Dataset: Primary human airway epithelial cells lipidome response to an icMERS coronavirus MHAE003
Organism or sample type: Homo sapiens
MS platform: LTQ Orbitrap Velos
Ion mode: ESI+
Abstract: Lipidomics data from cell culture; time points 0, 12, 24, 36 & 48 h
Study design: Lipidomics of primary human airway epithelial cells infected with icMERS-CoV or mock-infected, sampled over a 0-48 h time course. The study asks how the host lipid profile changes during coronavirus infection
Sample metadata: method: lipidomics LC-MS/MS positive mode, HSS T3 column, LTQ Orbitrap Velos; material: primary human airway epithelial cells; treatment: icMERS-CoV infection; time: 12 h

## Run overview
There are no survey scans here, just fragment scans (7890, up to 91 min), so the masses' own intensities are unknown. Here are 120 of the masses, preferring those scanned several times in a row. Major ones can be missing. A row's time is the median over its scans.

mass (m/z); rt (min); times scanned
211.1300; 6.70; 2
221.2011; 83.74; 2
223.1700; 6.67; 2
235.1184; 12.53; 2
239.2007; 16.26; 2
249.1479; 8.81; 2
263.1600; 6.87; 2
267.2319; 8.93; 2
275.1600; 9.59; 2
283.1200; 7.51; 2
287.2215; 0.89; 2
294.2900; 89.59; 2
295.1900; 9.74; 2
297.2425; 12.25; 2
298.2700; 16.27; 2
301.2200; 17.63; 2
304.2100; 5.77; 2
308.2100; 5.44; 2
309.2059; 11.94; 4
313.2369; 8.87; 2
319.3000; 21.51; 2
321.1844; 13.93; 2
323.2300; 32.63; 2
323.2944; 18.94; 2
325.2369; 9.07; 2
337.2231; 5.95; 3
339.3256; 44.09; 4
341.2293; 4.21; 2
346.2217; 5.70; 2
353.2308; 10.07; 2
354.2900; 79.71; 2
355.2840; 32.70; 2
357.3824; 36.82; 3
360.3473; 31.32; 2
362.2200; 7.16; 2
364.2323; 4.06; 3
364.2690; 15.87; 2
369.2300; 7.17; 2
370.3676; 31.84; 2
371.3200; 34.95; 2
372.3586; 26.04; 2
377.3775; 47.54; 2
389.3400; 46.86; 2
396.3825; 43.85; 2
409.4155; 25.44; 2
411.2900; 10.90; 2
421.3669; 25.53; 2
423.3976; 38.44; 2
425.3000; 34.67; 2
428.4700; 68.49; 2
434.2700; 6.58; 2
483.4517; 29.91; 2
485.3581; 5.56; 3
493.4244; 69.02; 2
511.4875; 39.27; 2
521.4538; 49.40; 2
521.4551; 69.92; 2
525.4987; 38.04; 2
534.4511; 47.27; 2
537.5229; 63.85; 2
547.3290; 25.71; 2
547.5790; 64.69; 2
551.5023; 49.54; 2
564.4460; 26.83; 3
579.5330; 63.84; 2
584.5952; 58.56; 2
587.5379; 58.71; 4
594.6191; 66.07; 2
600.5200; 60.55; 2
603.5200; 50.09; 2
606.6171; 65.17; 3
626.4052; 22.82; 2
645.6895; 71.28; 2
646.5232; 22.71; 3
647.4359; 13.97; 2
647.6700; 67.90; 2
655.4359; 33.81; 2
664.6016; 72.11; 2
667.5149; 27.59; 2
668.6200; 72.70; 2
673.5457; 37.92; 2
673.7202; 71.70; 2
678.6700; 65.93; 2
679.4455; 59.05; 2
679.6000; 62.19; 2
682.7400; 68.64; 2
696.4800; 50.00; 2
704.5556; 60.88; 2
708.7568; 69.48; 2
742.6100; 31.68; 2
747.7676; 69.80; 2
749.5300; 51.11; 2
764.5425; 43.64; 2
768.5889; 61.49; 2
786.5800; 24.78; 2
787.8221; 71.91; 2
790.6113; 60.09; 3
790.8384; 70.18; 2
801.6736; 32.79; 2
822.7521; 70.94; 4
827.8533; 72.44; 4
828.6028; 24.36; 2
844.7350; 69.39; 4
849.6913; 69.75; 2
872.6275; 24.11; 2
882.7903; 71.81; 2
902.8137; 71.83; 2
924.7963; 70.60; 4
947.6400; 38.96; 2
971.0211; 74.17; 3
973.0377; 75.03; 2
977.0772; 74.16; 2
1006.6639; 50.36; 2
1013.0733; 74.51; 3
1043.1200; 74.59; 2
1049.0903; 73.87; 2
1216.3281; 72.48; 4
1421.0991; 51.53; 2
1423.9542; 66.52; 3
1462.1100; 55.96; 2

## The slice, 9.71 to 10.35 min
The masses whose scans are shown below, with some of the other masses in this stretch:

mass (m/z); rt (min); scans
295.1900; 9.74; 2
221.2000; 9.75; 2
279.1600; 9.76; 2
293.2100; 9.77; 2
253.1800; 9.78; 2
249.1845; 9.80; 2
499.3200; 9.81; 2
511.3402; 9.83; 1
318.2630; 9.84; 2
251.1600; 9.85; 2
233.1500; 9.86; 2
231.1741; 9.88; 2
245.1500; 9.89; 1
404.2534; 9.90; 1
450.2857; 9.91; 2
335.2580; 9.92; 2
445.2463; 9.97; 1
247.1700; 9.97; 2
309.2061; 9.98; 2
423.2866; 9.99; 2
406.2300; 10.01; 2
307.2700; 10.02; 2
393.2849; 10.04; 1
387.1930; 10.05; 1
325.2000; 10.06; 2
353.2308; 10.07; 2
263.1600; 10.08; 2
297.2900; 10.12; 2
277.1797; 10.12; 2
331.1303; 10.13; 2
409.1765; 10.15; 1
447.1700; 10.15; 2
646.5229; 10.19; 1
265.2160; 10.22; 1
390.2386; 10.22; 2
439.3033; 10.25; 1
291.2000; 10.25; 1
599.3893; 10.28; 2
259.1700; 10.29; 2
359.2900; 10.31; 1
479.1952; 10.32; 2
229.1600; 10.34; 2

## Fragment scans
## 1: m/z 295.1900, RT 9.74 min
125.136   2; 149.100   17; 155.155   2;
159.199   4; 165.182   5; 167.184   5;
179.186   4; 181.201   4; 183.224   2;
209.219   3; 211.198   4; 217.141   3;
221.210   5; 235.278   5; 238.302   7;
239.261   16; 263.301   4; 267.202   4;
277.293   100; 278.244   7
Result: Ion formula probably C17H27O4+. This scan alone may not settle the call. Much of the strong signal is not assigned to this ion.

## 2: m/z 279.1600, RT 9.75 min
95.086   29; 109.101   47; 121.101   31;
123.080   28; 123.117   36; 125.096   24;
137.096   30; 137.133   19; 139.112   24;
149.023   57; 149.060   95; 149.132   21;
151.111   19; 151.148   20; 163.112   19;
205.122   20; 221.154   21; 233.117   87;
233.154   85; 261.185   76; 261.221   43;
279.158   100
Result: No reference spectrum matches. No formula scored well. By mass alone: 123.117 C9H15+, 123.080 C8H11O+, 121.101 C9H13+, 109.101 C8H13+, 95.086 C7H11+.

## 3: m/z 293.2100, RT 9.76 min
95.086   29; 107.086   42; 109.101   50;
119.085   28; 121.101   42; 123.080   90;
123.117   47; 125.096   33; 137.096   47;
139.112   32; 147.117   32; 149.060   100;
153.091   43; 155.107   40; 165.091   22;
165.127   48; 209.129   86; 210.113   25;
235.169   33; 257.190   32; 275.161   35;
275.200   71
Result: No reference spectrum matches. No formula scored well. Precursor loses H2O to 275.200, 2 H2O to 257.190. By mass alone: 137.096 C9H13O+, 123.117 C9H15+, 123.080 C8H11O+, 121.101 C9H13+, 109.101 C8H13+.

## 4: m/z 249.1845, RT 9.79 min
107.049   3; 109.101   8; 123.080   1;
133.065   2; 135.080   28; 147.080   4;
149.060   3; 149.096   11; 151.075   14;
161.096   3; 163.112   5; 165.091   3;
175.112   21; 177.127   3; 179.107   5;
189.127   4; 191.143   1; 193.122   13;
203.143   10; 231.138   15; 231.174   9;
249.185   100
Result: C16H25O2+; most likely C16H24O2 as [M+H]+. No structure assigned. (p = 0.98)

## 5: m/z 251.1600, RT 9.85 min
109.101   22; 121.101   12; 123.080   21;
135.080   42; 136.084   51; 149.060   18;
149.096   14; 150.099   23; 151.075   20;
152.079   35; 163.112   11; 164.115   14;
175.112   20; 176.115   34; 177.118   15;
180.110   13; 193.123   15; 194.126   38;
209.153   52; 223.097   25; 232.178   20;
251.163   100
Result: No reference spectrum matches. No formula scored well. By mass alone: 109.101 C8H13+.

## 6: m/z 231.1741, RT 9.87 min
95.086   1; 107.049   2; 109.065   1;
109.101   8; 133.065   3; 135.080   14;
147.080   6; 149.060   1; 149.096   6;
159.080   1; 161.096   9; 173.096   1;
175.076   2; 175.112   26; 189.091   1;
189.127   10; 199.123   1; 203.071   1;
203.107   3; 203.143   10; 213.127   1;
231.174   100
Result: Ion formula C16H23O+; adduct and structure open. (p = 0.99)

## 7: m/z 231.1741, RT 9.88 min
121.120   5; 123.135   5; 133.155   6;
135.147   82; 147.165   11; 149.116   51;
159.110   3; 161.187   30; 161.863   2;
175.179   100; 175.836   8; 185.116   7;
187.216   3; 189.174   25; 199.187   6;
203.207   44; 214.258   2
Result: Ion formula C16H23O+; adduct and structure open. This scan alone may not settle the call. Much of the strong signal is not assigned to this ion.

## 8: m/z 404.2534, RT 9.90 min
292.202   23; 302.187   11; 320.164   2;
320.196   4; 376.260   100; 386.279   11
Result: Ion formula probably C22H34N3O4+. (p = 0.83)

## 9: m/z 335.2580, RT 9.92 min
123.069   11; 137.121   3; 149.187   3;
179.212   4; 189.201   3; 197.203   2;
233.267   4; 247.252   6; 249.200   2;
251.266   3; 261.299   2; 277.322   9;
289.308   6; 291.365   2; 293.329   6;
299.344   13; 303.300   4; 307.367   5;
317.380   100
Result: Ion formula C21H35O3+; adduct and structure open. This scan alone may not settle the call. Much of the strong signal is not assigned to this ion.

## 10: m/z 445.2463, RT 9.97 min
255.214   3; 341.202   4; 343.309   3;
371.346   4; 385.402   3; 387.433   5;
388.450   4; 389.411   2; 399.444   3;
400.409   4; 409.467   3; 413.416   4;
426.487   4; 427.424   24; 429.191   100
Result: Reads as siloxane background ion. This scan alone may not settle the call. (p = 0.93)

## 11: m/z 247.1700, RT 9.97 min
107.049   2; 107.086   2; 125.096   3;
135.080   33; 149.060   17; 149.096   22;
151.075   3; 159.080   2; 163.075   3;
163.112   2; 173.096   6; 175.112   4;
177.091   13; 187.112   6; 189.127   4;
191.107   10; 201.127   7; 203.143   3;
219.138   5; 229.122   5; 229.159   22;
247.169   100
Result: Ion formula C16H23O2+; adduct and structure open. (p = 1.00)

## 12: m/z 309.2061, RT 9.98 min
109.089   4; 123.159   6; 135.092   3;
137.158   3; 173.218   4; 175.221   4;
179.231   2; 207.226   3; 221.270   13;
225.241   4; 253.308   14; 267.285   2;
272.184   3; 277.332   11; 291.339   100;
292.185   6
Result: Ion formula probably C18H29O4+. This scan alone may not settle the call. Much of the strong signal is not assigned to this ion.

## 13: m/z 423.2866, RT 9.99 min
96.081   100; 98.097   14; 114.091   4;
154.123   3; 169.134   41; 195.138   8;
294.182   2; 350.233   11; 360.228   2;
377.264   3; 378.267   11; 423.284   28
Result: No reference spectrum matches. Ranked ion formulas (unconfirmed): C23H39N2O5+, score 0.09. Precursor loses CH3NO to 378.267. By mass alone: 169.134 C9H17N2O+, 98.097 C6H12N+, 96.081 C6H10N+.

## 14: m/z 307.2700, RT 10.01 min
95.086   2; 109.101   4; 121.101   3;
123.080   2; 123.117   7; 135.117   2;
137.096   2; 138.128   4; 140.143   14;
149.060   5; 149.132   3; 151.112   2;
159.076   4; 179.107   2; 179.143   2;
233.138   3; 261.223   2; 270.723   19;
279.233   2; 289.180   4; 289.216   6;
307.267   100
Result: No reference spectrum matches. No formula scored well. By mass alone: 95.086 C7H11+.

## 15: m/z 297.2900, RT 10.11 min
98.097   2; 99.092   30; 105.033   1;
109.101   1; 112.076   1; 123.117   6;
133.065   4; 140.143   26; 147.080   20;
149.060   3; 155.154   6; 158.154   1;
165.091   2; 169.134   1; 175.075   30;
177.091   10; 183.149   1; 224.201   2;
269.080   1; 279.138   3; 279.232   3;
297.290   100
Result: C18H37N2O+; most likely C18H36N2O as [M+H]+. No structure assigned. (p = 0.83).
Candidates for C18H36N2O [M+H]+, with the chance of each:
- 16% N-(2,2,6,6-tetramethylpiperidin-4-yl)nonanamide, CCCCCCCCC(=O)NC1CC(C)(C)NC(C)(C)C1
- 14% CC1(C)CC(OC2CC(C)(C)NC(C)(C)C2)CC(C)(C)N1
- 10% CC1(C)CCCC(C)(C)N1N1C(C)(C)CC(O)CC1(C)C
- 60% not listed

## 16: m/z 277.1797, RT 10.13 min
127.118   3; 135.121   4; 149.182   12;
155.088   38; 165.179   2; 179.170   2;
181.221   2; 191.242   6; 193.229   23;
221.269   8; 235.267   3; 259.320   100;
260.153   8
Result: Ion formula probably C17H25O3+. This scan alone may not settle the call. Much of the strong signal is not assigned to this ion.

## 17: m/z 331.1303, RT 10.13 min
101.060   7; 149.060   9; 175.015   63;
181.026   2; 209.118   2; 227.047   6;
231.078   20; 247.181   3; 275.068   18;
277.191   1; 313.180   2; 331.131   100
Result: Ion formula probably C15H24O6P+. (p = 0.50).
Candidates for C15H23O6P [M+H]+, with the chance of each:
- 15% CCCCOP(=O)(OCC1(CO)COC1)Oc1ccccc1 (in silico)
- 85% not listed

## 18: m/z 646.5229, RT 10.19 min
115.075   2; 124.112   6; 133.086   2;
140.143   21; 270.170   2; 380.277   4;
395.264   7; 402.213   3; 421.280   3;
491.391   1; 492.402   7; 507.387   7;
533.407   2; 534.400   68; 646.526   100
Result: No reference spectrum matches. Ranked ion formulas (unconfirmed): C36H72NO8+, score 0.50. By mass alone: 140.143 C9H18N+, 124.112 C8H14N+.

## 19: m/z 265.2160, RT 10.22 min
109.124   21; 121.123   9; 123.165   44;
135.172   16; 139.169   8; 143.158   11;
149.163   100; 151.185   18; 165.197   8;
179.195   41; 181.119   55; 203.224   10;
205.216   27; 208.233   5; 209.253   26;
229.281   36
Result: Ion formula probably C17H29O2+. This scan alone may not settle the call. Much of the strong signal is not assigned to this ion.

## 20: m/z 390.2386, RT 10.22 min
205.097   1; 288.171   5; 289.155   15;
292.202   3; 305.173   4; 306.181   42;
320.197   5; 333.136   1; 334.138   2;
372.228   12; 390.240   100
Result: C21H32N3O4+; most likely C21H31N3O4 as [M+H]+. No structure assigned. (p = 0.93)

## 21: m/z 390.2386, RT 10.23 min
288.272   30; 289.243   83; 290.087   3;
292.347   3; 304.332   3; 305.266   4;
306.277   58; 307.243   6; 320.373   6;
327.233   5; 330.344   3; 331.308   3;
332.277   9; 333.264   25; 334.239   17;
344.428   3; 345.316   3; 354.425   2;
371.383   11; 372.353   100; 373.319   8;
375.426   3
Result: Ion formula C21H32N3O4+; adduct and structure open. This scan alone may not settle the call. Much of the strong signal is not assigned to this ion.

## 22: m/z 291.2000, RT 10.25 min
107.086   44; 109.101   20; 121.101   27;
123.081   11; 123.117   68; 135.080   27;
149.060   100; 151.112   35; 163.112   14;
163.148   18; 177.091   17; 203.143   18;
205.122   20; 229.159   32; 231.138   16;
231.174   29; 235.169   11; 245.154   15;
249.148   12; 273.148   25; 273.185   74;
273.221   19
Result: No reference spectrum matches. No formula scored well.

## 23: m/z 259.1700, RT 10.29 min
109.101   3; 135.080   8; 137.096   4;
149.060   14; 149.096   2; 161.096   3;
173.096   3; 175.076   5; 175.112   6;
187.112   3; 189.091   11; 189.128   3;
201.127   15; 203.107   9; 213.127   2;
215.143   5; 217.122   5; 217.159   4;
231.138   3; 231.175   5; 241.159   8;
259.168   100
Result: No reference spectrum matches. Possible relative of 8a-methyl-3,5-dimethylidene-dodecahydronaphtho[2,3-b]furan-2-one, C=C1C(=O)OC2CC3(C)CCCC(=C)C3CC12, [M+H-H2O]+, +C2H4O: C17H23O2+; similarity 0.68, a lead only. Ranked ion formulas (unconfirmed): C17H23O2+, score 0.86. Precursor loses C4H8 to 203.107. By mass alone: 149.096 C10H13O+, 137.096 C9H13O+, 135.080 C9H11O+, 109.101 C8H13+.

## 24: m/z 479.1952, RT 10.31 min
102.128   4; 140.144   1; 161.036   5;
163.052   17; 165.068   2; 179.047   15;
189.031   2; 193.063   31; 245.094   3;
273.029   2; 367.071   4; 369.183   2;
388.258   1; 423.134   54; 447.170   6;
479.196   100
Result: Ion formula probably C21H37O8P2+. (p = 0.63)

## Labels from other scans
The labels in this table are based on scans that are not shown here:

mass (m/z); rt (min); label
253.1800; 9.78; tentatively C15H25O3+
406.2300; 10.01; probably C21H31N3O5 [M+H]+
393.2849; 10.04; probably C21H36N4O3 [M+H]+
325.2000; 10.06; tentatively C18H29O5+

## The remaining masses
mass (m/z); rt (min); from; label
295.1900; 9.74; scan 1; tentatively C17H27O4+ (the spectrum may be mixed)
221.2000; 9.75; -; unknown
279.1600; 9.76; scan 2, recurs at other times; unknown (perhaps background, or a peak's tail)
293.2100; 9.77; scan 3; unknown
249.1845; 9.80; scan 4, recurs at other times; probably C16H24O2 [M+H]+ (perhaps background, or a peak's tail)
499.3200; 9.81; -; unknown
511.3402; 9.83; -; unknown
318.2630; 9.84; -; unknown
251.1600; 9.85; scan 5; unknown
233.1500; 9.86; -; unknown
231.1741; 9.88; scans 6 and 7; C16H23O+
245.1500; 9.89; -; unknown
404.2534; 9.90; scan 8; tentatively C22H34N3O4+
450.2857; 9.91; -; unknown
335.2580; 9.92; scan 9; probably C21H35O3+ (the spectrum may be mixed)
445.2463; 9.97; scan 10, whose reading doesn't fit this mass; unknown
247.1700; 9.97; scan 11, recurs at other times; C16H23O2+ (perhaps background, or a peak's tail)
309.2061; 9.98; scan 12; tentatively C18H29O4+ (the spectrum may be mixed)
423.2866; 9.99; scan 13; unknown
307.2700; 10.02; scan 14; unknown
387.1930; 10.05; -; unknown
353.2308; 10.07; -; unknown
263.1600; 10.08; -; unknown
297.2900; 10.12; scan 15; probably C18H36N2O [M+H]+
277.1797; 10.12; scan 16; tentatively C17H25O3+ (the spectrum may be mixed)
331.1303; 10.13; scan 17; tentatively C15H24O6P+
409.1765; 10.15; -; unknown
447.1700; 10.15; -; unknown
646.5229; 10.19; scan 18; unknown
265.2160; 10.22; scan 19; tentatively C17H29O2+ (the spectrum may be mixed)
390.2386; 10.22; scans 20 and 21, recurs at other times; probably C21H31N3O4 [M+H]+ (perhaps background, or a peak's tail)
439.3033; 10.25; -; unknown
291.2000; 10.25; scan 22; unknown
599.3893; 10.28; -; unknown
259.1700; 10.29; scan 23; unknown
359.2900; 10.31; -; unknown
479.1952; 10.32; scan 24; tentatively C21H37O8P2+
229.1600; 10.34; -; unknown